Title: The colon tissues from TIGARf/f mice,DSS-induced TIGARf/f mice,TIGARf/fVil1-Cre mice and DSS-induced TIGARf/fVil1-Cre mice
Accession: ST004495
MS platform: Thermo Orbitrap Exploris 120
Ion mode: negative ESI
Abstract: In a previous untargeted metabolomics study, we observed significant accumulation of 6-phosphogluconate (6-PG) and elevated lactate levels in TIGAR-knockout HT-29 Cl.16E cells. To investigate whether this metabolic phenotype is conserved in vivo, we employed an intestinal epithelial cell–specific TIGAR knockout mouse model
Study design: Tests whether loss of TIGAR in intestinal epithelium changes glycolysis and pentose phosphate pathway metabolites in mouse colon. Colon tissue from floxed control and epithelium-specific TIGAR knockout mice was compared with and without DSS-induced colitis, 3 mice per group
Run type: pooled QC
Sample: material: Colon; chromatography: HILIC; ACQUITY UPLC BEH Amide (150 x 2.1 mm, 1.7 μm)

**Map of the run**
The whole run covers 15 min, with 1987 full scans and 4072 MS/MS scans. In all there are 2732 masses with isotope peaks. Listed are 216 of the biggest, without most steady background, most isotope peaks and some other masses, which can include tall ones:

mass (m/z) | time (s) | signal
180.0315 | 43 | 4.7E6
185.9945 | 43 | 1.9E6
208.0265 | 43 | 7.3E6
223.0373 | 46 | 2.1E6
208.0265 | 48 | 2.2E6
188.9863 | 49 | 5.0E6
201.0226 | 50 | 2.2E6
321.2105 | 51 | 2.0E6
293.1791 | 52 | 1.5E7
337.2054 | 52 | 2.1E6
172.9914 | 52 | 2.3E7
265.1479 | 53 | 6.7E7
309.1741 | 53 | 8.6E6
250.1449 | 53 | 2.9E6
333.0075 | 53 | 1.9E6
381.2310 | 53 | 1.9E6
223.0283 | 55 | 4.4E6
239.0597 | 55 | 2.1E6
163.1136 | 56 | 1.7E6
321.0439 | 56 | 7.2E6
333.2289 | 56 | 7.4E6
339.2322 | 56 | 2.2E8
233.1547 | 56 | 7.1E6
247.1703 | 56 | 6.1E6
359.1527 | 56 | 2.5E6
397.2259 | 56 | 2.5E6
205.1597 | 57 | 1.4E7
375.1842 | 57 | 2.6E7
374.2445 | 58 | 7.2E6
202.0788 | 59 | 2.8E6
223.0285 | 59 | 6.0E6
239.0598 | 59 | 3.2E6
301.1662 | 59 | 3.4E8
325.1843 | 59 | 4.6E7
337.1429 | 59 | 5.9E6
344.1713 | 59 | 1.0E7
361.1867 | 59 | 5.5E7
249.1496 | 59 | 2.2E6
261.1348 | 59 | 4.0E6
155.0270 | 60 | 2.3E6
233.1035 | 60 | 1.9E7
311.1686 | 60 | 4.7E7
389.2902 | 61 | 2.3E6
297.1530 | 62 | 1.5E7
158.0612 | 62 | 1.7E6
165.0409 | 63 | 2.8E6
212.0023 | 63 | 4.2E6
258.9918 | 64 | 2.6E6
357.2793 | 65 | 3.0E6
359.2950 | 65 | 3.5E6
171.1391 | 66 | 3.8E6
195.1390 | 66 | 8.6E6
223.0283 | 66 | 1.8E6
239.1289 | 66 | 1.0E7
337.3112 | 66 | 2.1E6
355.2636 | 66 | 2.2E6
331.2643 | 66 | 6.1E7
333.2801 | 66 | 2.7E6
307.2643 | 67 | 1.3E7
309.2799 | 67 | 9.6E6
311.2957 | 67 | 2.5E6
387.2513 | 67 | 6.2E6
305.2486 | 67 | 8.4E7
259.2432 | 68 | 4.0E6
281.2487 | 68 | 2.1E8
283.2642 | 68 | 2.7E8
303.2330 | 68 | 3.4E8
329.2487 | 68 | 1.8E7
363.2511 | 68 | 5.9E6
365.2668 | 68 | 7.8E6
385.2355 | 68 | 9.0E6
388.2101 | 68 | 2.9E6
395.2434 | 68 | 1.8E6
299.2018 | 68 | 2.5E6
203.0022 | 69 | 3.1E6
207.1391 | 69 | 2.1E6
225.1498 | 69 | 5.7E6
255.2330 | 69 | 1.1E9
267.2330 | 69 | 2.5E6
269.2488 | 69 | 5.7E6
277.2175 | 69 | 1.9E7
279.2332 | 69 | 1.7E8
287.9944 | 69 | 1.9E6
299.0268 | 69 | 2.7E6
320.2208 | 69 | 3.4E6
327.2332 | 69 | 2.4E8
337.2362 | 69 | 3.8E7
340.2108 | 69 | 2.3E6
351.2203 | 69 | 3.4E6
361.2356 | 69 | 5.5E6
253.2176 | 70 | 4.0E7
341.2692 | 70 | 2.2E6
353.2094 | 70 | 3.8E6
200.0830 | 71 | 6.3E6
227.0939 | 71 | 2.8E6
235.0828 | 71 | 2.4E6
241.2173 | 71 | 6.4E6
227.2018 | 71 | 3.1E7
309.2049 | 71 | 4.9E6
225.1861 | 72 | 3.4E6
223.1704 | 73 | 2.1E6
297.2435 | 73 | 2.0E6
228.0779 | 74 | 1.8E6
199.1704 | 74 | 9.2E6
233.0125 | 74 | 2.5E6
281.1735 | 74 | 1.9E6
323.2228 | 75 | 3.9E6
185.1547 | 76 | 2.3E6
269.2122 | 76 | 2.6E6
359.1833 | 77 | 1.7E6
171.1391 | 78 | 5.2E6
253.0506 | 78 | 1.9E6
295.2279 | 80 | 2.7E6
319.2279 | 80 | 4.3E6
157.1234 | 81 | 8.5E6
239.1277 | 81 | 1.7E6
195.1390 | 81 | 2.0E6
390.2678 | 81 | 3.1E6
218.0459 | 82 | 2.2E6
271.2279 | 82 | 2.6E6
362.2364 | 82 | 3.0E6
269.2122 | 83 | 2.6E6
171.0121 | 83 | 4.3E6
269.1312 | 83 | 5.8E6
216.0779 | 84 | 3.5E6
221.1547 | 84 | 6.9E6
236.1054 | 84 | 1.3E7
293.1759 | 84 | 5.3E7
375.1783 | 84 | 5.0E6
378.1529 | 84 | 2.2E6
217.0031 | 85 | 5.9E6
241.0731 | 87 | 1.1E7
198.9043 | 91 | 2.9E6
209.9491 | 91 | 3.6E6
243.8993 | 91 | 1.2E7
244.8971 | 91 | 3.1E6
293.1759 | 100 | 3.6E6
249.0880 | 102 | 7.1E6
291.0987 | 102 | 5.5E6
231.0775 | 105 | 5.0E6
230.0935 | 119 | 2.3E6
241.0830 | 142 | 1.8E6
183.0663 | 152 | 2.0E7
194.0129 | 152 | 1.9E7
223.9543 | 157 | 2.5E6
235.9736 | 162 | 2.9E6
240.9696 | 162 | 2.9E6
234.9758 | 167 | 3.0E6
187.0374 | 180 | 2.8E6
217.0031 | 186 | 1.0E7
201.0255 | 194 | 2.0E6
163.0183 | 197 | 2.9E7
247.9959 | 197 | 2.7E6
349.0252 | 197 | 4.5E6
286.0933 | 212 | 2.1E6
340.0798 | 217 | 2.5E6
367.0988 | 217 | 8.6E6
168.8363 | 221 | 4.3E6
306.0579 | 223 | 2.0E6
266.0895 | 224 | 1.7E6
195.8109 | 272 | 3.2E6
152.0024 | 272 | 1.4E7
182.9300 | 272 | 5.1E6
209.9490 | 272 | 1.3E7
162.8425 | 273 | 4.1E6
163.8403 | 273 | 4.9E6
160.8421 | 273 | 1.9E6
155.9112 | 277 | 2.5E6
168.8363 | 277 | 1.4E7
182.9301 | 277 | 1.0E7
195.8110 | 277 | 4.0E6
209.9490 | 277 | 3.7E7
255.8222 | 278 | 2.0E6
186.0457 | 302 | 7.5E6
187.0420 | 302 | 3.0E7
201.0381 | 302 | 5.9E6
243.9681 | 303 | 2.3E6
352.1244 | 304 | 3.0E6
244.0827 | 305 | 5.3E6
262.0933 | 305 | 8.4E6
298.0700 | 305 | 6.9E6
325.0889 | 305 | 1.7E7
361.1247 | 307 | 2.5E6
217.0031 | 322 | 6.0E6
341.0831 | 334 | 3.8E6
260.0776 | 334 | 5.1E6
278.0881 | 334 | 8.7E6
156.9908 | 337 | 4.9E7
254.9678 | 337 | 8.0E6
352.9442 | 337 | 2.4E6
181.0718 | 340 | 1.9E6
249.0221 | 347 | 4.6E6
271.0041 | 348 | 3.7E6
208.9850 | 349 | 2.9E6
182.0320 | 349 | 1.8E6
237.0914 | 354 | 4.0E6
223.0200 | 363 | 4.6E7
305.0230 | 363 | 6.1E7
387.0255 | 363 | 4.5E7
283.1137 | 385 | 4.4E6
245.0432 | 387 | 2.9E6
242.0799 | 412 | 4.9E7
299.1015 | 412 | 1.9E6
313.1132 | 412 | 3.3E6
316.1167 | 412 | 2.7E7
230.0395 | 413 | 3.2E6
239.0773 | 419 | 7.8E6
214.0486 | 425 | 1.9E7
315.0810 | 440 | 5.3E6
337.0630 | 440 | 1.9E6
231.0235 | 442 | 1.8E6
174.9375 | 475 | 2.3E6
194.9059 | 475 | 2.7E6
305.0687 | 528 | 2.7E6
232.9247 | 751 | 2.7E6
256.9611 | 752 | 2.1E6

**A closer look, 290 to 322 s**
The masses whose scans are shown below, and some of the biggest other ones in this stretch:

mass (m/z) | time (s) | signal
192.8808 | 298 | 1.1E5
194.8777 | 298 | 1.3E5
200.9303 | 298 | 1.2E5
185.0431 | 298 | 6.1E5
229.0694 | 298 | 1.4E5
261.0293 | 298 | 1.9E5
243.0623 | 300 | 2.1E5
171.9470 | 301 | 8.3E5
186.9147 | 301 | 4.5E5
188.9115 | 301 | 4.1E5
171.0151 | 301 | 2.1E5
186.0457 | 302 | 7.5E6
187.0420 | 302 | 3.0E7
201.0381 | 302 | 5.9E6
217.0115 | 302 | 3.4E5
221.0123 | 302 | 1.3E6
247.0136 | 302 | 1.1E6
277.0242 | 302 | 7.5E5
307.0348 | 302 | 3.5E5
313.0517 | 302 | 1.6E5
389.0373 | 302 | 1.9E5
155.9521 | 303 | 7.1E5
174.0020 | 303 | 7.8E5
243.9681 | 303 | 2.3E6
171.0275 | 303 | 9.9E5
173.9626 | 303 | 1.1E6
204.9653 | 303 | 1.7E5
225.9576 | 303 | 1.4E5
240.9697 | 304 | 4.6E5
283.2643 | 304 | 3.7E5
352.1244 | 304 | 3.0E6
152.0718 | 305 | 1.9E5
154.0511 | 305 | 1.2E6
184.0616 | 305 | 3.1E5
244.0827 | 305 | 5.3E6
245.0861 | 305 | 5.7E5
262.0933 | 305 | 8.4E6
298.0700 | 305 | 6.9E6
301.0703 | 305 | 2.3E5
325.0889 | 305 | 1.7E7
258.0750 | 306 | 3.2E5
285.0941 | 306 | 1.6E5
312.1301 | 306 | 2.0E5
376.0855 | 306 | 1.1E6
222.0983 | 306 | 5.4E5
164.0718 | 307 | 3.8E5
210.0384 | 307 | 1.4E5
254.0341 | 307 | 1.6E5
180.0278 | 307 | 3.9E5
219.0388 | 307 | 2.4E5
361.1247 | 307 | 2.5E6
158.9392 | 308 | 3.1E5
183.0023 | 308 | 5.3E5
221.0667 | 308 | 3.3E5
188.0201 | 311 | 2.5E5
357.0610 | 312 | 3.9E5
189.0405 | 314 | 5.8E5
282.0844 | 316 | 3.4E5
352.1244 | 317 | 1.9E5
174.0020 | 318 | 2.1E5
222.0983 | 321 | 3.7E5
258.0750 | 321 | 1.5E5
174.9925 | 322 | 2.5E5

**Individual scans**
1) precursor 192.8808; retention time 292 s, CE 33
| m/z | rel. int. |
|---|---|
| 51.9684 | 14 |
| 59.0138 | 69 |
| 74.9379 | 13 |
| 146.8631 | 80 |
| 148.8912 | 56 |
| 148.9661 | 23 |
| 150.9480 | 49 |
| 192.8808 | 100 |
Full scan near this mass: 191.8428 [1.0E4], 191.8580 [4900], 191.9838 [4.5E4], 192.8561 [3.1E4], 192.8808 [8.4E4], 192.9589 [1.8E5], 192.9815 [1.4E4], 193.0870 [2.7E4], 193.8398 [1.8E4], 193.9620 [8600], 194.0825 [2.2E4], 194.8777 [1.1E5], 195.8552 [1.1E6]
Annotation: Reads as inorganic or metal-containing ion. (p = 0.65) The spectrum may be mixed.

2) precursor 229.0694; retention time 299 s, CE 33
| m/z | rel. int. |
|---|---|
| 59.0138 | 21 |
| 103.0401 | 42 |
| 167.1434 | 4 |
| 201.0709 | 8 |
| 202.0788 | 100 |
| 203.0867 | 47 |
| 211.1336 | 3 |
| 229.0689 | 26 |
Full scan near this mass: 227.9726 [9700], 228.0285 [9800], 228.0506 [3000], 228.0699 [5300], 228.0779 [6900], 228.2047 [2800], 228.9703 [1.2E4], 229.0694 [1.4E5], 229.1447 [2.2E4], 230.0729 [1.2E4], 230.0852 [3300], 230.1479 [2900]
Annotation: Low-mass fragments fit 103.0401 C4H7O3-, 59.0138 C2H3O2-.

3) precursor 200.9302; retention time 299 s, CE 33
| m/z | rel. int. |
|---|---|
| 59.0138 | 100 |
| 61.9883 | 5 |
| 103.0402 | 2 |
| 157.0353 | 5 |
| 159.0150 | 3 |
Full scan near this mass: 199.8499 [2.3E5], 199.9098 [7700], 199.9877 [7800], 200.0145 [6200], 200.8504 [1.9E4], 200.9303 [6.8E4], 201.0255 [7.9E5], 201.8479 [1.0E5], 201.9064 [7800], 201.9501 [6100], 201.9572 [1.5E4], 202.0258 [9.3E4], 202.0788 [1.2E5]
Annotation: Tentative formulas, best first: C3H3Cl2N2O2S- 0.08. The spectrum may be mixed.

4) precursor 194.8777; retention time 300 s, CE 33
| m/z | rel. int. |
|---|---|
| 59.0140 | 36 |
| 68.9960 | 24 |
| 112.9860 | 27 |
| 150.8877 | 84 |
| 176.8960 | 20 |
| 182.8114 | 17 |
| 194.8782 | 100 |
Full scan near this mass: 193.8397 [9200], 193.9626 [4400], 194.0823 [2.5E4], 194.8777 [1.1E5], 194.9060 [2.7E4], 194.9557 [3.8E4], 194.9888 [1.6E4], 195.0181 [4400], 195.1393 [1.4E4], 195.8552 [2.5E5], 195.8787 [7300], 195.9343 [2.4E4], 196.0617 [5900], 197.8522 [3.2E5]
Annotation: Precursor loses CO2 to 150.8877. The spectrum may be mixed.

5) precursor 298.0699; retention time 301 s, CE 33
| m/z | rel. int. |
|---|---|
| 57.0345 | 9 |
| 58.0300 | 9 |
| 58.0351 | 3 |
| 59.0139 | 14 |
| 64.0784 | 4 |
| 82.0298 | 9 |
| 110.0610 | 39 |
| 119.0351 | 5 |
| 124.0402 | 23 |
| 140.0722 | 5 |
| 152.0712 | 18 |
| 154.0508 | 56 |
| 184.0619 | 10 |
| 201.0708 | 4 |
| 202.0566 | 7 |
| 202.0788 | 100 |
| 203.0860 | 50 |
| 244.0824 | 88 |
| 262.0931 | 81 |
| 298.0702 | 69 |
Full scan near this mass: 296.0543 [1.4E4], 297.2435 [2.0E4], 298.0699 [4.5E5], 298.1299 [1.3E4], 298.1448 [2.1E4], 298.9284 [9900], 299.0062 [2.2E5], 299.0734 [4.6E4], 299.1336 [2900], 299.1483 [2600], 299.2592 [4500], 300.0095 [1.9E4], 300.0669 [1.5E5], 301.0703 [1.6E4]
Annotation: Tentative composition C10H17ClNO7-. (p = 0.53).
Annotated peaks:
298.0702: C10H17ClNO7- precursor
262.0931: C10H16NO7- (HCl lost)
244.0824: C10H14NO6-
184.0619: C8H10NO4-
154.0508: C7H8NO3-
152.0712: C8H10NO2-
140.0722: C7H10NO2-
124.0402: C6H6NO2-
119.0351: C4H7O4-
110.0610: C6H8NO-
82.0298: C4H4NO-
59.0139: C2H3O2-
58.0300: C2H4NO-
57.0345: C3H5O-

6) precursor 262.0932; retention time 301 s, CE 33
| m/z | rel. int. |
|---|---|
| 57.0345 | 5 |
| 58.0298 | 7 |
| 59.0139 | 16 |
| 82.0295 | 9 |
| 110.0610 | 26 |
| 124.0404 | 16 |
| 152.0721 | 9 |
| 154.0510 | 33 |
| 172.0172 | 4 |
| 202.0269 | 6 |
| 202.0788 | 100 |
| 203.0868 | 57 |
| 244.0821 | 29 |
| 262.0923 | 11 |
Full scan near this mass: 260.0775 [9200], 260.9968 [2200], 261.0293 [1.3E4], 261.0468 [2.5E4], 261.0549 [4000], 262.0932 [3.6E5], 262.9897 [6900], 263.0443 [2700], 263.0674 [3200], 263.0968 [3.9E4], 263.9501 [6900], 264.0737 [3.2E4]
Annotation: Appears at about the same time as scan 5, and together they fit one molecule, C10H17NO7, as [M+Cl]- there and [M-H]- here. The ion is then C10H16NO7-.

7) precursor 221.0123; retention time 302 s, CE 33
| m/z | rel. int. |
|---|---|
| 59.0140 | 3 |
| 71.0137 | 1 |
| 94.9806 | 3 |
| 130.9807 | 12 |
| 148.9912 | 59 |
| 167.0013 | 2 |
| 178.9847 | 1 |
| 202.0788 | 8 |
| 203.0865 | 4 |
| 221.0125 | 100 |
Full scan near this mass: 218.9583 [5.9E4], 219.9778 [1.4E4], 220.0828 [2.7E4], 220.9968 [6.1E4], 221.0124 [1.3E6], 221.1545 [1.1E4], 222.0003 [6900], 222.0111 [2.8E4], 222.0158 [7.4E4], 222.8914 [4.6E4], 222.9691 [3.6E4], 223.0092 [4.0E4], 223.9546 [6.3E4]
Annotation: Tentative formulas, best first: C7H9O6S- 0.89; C9H6N2O3P- 0.08. The first would be C7H10O6S as [M-H]-. If C7H9O6S-: peaks explained: 148.9912 C4H5O4S-, 130.9807 C4H3O3S-, 94.9806 CH3O3S-, 59.0140 C2H3O2-.

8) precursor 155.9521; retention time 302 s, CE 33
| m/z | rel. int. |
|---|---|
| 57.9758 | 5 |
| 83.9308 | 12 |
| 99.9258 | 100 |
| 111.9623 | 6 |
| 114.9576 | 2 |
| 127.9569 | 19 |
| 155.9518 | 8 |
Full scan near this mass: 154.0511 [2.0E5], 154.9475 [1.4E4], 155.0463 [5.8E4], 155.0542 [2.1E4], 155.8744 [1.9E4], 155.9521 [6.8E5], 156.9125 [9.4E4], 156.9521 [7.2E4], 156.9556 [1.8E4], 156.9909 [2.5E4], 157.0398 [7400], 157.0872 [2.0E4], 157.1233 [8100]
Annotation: Reads as inorganic or metal-containing ion. (p = 0.80)

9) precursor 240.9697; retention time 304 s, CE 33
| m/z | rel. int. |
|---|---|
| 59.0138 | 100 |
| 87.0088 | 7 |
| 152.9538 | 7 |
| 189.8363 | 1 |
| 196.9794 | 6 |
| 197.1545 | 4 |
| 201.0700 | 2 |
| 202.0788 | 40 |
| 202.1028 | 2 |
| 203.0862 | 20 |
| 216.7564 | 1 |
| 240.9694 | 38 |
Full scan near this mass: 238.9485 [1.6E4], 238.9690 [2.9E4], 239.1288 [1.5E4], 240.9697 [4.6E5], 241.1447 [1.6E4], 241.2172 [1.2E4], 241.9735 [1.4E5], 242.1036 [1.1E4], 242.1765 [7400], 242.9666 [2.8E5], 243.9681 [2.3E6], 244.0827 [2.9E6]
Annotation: Unassigned.

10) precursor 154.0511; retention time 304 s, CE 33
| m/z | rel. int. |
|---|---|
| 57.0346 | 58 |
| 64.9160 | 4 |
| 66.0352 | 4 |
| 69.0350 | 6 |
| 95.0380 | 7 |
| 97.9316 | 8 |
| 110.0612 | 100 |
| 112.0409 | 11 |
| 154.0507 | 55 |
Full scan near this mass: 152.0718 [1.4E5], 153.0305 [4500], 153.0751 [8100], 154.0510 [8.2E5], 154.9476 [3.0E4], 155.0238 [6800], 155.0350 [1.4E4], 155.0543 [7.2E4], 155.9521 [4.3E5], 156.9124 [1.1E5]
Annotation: Elutes with scan 6, whose fragments include this mass, so it may be a piece formed before the scan. From this scan alone: The ion is C7H8NO3-. (p = 1.00).
Annotated peaks:
154.0507: C7H8NO3- precursor
112.0409: C5H6NO2- (C2H2O lost)
110.0612: C6H8NO- (CO2 lost)
69.0350: C4H5O- (C3H3NO2 lost)
66.0352: C4H4N- (C3H4O3 lost)
57.0346: C3H5O- (C4H3NO2 lost)

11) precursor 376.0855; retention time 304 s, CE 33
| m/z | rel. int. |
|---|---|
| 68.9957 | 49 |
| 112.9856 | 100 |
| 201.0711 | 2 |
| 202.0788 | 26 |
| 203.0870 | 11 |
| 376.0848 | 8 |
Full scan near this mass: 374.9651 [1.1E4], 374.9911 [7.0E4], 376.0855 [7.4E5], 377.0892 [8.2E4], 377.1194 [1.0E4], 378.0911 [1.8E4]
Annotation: Appears at about the same time as scan 6, and the two masses fit one molecule, C10H17NO7, as [M-H]- there and [M+CF3COO]- here. That would make the ion C12H17F3NO9-.
Annotated peaks:
376.0848: C12H17F3NO9- precursor
112.9856: C2F3O2-
68.9957: CF3-

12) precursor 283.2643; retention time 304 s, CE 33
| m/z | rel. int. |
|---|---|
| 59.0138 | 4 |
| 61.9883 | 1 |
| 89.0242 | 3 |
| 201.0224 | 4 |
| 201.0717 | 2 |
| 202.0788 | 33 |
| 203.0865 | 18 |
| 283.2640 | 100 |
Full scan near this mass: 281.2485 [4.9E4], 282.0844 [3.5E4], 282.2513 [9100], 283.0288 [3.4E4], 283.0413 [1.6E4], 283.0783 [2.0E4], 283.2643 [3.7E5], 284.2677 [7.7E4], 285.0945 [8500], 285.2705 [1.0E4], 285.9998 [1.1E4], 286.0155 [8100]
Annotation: Ion C18H35O2-, likely [M-H]- of C18H36O2; structure open.

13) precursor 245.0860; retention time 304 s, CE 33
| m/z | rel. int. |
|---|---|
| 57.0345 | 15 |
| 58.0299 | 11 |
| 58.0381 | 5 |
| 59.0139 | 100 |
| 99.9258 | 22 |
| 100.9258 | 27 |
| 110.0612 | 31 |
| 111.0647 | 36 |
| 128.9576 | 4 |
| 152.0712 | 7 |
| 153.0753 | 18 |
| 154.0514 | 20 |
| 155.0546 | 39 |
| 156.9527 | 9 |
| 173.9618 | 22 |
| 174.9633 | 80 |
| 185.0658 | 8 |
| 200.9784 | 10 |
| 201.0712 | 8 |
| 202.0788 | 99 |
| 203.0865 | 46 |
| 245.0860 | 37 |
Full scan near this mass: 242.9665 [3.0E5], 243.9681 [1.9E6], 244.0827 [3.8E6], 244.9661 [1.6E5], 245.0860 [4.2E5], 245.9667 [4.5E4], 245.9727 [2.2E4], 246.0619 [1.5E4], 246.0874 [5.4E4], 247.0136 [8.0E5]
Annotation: Tentative composition C10H14NO6-. The selected precursor is its M+1 isotope peak.

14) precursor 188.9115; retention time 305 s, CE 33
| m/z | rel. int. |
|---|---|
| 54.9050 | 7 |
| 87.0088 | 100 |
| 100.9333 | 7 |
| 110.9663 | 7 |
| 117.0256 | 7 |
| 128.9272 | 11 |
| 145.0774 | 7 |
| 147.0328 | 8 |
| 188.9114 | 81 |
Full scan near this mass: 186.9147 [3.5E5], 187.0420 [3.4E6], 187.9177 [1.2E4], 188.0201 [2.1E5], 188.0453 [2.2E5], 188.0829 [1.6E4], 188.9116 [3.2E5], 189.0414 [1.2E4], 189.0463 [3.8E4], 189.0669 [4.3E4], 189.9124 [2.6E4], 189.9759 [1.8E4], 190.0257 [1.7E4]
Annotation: Unknown.

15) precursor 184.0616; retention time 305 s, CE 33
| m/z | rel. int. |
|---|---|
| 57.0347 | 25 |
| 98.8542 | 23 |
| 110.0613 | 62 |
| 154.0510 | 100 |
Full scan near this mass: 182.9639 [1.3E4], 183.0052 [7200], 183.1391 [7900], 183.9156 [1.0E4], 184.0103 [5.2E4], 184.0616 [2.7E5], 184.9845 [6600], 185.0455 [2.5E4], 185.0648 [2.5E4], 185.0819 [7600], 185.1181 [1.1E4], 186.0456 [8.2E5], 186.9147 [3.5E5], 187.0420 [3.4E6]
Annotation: Appears at about the same time as scan 5, which has this ion among its fragments, so it may be a piece formed before the scan. From this scan alone: Ion C8H10NO4-, likely [M-H]- of C8H11NO4; structure open. (p = 0.92).
Annotated peaks:
154.0510: C7H8NO3- (CH2O lost)
110.0613: C6H8NO- (C2H2O3 lost)
57.0347: C3H5O-

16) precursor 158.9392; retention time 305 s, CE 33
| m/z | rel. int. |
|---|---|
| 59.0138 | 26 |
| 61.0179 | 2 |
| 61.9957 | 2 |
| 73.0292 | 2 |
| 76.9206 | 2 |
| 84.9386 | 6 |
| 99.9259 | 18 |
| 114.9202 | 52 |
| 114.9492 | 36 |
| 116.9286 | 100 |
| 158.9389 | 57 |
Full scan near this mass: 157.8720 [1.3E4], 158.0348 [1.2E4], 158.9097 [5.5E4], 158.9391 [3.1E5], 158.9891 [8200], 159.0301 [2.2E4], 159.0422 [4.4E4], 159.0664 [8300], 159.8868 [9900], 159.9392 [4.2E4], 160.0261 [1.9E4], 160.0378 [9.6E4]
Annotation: Reads as inorganic or metal-containing ion. (p = 0.80)

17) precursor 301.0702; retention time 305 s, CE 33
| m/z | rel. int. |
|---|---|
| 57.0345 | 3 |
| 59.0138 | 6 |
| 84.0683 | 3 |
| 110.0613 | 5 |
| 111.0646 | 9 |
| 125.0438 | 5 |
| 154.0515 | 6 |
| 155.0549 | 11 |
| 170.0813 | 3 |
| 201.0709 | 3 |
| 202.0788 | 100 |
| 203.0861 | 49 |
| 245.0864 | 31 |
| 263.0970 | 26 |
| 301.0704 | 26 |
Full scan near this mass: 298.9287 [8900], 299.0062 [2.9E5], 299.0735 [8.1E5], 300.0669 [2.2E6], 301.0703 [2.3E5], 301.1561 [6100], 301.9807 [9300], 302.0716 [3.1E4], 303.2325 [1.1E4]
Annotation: Low-mass fragments fit 110.0613 C6H8NO-, 59.0138 C2H3O2-.

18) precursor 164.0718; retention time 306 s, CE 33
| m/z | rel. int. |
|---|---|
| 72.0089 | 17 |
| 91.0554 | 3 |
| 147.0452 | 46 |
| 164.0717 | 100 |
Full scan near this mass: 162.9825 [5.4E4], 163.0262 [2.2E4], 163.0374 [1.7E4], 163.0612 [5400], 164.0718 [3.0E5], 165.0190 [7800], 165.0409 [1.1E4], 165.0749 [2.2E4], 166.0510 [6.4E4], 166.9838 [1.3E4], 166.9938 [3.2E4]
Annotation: Phenylalanine, NC(Cc1ccccc1)C(=O)O; C9H11NO2, [M-H]-. No standard was run. (p = 0.97). Likely class: Carboxylic acids and derivatives.
Ranked candidates for C9H11NO2 [M-H]-:
Phenylalanine, NC(Cc1ccccc1)C(=O)O: 0.97
not listed: 0.03
Annotated peaks:
164.0717: C9H10NO2- precursor
147.0452: C9H7O2- (NH3 lost)
91.0554: C7H7- (piece *Cc1ccccc1)
72.0089: C2H2NO2- (C7H8 lost)

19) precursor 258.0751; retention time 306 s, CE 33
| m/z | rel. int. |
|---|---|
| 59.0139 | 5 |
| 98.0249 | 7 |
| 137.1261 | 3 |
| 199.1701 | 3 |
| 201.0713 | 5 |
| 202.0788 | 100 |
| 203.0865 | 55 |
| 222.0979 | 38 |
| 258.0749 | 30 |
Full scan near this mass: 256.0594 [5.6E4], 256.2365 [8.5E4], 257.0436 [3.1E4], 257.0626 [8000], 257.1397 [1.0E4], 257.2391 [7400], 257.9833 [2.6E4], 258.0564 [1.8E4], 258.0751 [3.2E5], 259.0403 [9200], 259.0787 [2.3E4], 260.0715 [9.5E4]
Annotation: The ion is C8H17ClNO6-. This ion alone may not settle the call. Some main peaks are unassigned, so the spectrum may be mixed.

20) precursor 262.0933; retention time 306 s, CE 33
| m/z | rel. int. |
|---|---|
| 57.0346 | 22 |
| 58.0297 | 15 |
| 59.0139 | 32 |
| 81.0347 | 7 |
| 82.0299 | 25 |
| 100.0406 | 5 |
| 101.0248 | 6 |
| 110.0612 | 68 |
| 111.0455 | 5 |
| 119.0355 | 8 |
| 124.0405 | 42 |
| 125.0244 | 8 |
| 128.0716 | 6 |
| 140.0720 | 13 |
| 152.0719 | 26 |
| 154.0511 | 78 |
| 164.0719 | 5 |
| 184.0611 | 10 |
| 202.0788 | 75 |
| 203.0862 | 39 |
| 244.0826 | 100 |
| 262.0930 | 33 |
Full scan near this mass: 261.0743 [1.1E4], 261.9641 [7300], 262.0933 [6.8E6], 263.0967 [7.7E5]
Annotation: Elutes with scan 5, and the two masses fit one molecule, C10H17NO7, as [M+Cl]- there and [M-H]- here. The ion is then C10H16NO7-.
Annotated peaks:
262.0930: C10H16NO7- precursor
244.0826: C10H14NO6- (H2O lost)
184.0611: C8H10NO4- (C2H6O3 lost)
164.0719: C9H10NO2-
154.0511: C7H8NO3-
152.0719: C8H10NO2-
140.0720: C7H10NO2-
128.0716: C6H10NO2-
125.0244: C6H5O3-
124.0405: C6H6NO2-
119.0355: C4H7O4-
111.0455: C6H7O2-
110.0612: C6H8NO-
101.0248: C4H5O3-
100.0406: C4H6NO2-
82.0299: C4H4NO-
81.0347: C5H5O-
59.0139: C2H3O2-
58.0297: C2H4NO-
57.0346: C3H5O-

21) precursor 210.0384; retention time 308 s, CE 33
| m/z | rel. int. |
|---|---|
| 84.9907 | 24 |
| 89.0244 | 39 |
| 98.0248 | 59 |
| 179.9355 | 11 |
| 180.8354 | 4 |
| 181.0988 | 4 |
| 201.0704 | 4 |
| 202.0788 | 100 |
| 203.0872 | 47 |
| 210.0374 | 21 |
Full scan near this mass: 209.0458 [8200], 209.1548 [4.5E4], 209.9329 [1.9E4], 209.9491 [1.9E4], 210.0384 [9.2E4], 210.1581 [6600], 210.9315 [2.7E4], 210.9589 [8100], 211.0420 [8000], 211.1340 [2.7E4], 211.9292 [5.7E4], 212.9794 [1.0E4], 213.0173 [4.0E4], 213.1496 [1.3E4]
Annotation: Low-mass fragments fit 98.0248 C4H4NO2-, 89.0244 C3H5O3-.

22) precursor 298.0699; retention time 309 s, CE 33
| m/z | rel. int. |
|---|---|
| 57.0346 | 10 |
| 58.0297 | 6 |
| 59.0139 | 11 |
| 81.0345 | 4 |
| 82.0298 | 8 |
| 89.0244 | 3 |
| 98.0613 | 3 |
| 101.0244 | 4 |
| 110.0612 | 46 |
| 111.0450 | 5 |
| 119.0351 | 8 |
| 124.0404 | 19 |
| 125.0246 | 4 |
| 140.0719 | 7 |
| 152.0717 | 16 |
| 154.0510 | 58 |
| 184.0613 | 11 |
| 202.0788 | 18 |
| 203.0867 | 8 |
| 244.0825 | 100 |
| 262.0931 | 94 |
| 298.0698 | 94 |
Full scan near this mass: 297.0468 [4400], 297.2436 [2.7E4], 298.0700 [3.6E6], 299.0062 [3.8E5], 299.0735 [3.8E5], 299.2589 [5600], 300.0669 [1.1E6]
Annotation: Appears at about the same time as scan 6, and together they fit one molecule, C10H17NO7, as [M-H]- there and [M+Cl]- here. So this ion is probably C10H17ClNO7-.
Annotated peaks:
298.0698: C10H17ClNO7- precursor
262.0931: C10H16NO7- (HCl lost)
244.0825: C10H14NO6-
184.0613: C8H10NO4-
154.0510: C7H8NO3-
152.0717: C8H10NO2-
140.0719: C7H10NO2-
124.0404: C6H6NO2-
119.0351: C4H7O4-
111.0450: C6H7O2-
110.0612: C6H8NO-
101.0244: C4H5O3-
82.0298: C4H4NO-
59.0139: C2H3O2-
58.0297: C2H4NO-
57.0346: C3H5O-

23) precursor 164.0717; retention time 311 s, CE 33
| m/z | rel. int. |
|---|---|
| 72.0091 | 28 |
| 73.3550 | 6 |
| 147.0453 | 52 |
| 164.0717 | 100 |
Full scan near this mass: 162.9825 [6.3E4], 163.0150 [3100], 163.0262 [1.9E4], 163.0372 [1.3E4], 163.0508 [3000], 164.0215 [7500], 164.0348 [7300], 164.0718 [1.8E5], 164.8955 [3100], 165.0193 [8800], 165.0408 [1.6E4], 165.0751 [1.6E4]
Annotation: Phenylalanine, NC(Cc1ccccc1)C(=O)O; C9H11NO2, [M-H]-. No standard was run. (p = 0.97). Likely class: Carboxylic acids and derivatives.
Ranked candidates for C9H11NO2 [M-H]-:
Phenylalanine, NC(Cc1ccccc1)C(=O)O: 0.97
not listed: 0.03
Annotated peaks:
164.0717: C9H10NO2- precursor
147.0453: C9H7O2- (NH3 lost)
72.0091: C2H2NO2- (C7H8 lost)

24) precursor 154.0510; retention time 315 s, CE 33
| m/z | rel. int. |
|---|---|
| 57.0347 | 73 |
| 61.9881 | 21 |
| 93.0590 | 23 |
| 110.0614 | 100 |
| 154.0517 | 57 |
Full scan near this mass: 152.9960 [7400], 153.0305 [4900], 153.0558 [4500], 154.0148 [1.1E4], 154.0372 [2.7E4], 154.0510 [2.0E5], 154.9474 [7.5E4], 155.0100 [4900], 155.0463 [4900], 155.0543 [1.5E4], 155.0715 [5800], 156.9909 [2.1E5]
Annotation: This mass peaks at the same time as that of scan 6, which has this ion among its fragments, so it may be a piece formed before the scan. Without that clue: The ion is C7H8NO3-. (p = 0.99).
Annotated peaks:
154.0517: C7H8NO3- precursor
110.0614: C6H8NO- (CO2 lost)
93.0590: C6H7N-•
57.0347: C3H5O- (C4H3NO2 lost)

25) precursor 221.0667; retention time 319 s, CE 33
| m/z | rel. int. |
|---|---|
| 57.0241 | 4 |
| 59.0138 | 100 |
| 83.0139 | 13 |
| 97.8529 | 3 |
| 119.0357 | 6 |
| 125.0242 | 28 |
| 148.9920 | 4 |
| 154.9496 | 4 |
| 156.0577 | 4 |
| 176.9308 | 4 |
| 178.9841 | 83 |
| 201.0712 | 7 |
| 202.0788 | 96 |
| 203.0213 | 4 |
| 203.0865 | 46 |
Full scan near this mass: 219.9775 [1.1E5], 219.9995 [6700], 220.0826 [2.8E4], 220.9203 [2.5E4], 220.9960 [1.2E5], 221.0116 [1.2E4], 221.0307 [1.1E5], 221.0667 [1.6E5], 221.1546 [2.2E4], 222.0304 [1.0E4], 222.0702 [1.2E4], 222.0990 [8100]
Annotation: Tentative composition C8H13O7-. The spectrum may be mixed.

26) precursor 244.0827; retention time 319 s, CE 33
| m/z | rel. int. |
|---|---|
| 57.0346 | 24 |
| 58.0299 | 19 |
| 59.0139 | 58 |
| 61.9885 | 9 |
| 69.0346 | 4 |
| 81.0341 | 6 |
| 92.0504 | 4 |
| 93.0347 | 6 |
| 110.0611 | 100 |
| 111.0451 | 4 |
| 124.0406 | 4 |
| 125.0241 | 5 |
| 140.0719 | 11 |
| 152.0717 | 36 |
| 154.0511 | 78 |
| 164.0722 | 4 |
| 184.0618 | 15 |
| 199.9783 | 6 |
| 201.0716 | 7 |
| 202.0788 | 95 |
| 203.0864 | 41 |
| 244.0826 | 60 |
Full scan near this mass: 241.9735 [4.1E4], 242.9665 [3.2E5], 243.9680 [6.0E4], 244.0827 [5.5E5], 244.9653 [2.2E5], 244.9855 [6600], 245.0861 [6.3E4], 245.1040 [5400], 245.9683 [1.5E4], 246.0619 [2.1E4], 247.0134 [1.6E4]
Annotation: This mass peaks at the same time as that of scan 6, and together they fit one molecule, C10H17NO7, as [M-H]- there and [M-H-H2O]- here. The ion is then C10H14NO6-.
Annotated peaks:
244.0826: C10H14NO6- precursor
184.0618: C8H10NO4- (C2H4O2 lost)
164.0722: C9H10NO2- (CH4O4 lost)
154.0511: C7H8NO3- (C3H6O3 lost)
152.0717: C8H10NO2- (C2H4O4 lost)
140.0719: C7H10NO2-
125.0241: C6H5O3-
111.0451: C6H7O2-
110.0611: C6H8NO-
93.0347: C6H5O-
92.0504: C6H6N-
81.0341: C5H5O-
59.0139: C2H3O2-
58.0299: C2H4NO-
57.0346: C3H5O-

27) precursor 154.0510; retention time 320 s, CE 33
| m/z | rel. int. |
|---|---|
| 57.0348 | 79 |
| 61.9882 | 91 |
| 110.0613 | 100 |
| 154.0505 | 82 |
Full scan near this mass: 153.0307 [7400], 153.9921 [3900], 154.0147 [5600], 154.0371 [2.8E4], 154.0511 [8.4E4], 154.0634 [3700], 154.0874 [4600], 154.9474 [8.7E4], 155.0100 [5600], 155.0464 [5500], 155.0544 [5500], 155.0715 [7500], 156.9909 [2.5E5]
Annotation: This mass peaks at the same time as that of scan 6, which has this ion among its fragments, so it may be a piece formed before the scan. From this scan alone: The ion is C7H8NO3-. (p = 0.99).
Annotated peaks:
154.0505: C7H8NO3- precursor
110.0613: C6H8NO- (CO2 lost)
57.0348: C3H5O- (C4H3NO2 lost)

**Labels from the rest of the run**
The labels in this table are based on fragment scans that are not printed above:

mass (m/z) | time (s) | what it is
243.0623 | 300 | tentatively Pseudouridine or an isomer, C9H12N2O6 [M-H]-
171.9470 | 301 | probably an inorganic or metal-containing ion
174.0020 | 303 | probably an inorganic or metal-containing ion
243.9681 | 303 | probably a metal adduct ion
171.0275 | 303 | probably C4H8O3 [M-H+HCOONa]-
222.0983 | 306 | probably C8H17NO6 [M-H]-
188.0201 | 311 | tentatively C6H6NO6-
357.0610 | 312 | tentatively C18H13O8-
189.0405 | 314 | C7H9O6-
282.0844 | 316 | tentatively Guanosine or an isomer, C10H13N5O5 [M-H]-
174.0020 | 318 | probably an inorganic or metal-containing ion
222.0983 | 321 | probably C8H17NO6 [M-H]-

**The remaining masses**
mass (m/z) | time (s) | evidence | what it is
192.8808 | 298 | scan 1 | probably an inorganic or metal-containing ion
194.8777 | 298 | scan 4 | not assigned
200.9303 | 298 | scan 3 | not assigned
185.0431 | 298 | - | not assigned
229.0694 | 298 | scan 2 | not assigned
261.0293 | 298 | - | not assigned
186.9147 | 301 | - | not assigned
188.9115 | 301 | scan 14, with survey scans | probably an isotope peak of 186.9147
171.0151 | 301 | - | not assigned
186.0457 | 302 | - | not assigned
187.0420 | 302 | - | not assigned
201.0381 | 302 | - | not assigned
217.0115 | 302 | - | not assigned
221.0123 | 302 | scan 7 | not assigned
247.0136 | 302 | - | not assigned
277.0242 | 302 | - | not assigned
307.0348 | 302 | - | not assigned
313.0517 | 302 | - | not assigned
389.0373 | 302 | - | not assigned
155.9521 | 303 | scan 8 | probably an inorganic or metal-containing ion
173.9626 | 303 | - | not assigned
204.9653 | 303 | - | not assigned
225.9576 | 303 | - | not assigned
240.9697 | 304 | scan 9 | not assigned
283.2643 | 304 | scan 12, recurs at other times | probably C18H36O2 [M-H]- (perhaps background, or a peak's tail)
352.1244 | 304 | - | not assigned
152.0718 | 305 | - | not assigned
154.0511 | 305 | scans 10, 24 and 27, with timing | C7H8NO3-, probably an in-source fragment of the molecule that gives 262.0933 (C10H17NO7)
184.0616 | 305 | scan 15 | probably C8H11NO4 [M-H]-
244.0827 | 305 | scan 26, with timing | probably [M-H-H2O]- of the molecule that gives 262.0933 (C10H17NO7)
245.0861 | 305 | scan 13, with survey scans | probably an isotope peak of 244.0827
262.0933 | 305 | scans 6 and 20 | probably C10H17NO7 [M-H]- (the spectrum may be mixed)
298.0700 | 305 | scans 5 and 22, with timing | probably [M+Cl]- of the molecule that gives 262.0933 (C10H17NO7)
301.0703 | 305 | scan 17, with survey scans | probably an isotope peak of 298.0700
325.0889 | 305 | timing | probably [M+NO3]- of the molecule that gives 262.0933 (C10H17NO7)
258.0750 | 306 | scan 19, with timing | probably [M+Cl]- of the molecule that gives 222.0983 (C8H17NO6)
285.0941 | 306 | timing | probably [M+NO3]- of the molecule that gives 222.0983 (C8H17NO6)
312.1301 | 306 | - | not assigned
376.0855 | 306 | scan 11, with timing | probably [M+CF3COO]- of the molecule that gives 262.0933 (C10H17NO7)
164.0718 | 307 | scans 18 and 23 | Phenylalanine, C9H11NO2 [M-H]-
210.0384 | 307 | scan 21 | not assigned
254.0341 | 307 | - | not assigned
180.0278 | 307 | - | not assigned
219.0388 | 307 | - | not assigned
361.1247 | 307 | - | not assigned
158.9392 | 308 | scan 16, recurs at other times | probably an inorganic or metal-containing ion (perhaps background, or a peak's tail)
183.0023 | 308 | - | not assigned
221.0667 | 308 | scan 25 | tentatively C8H13O7- (the spectrum may be mixed)
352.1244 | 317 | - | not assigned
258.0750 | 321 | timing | probably [M+Cl]- of the molecule that gives 222.0983 (C8H17NO6)
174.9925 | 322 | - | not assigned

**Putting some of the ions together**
- At 305 s, 6 masses probably come from one molecule, C10H17NO7: 262.0933 [M-H]-, 298.0700 [M+Cl]-, 325.0889 [M+NO3]-, 376.0855 [M+CF3COO]-, 244.0827 [M-H-H2O]- and 154.0511 fragment.
- At 306 s, 3 masses probably come from one molecule, C8H17NO6: 222.0983 [M-H]-, 258.0750 [M+Cl]- and 285.0941 [M+NO3]-.
- At 321 s, 2 masses probably come from one molecule, C8H17NO6: 222.0983 [M-H]- and 258.0750 [M+Cl]-.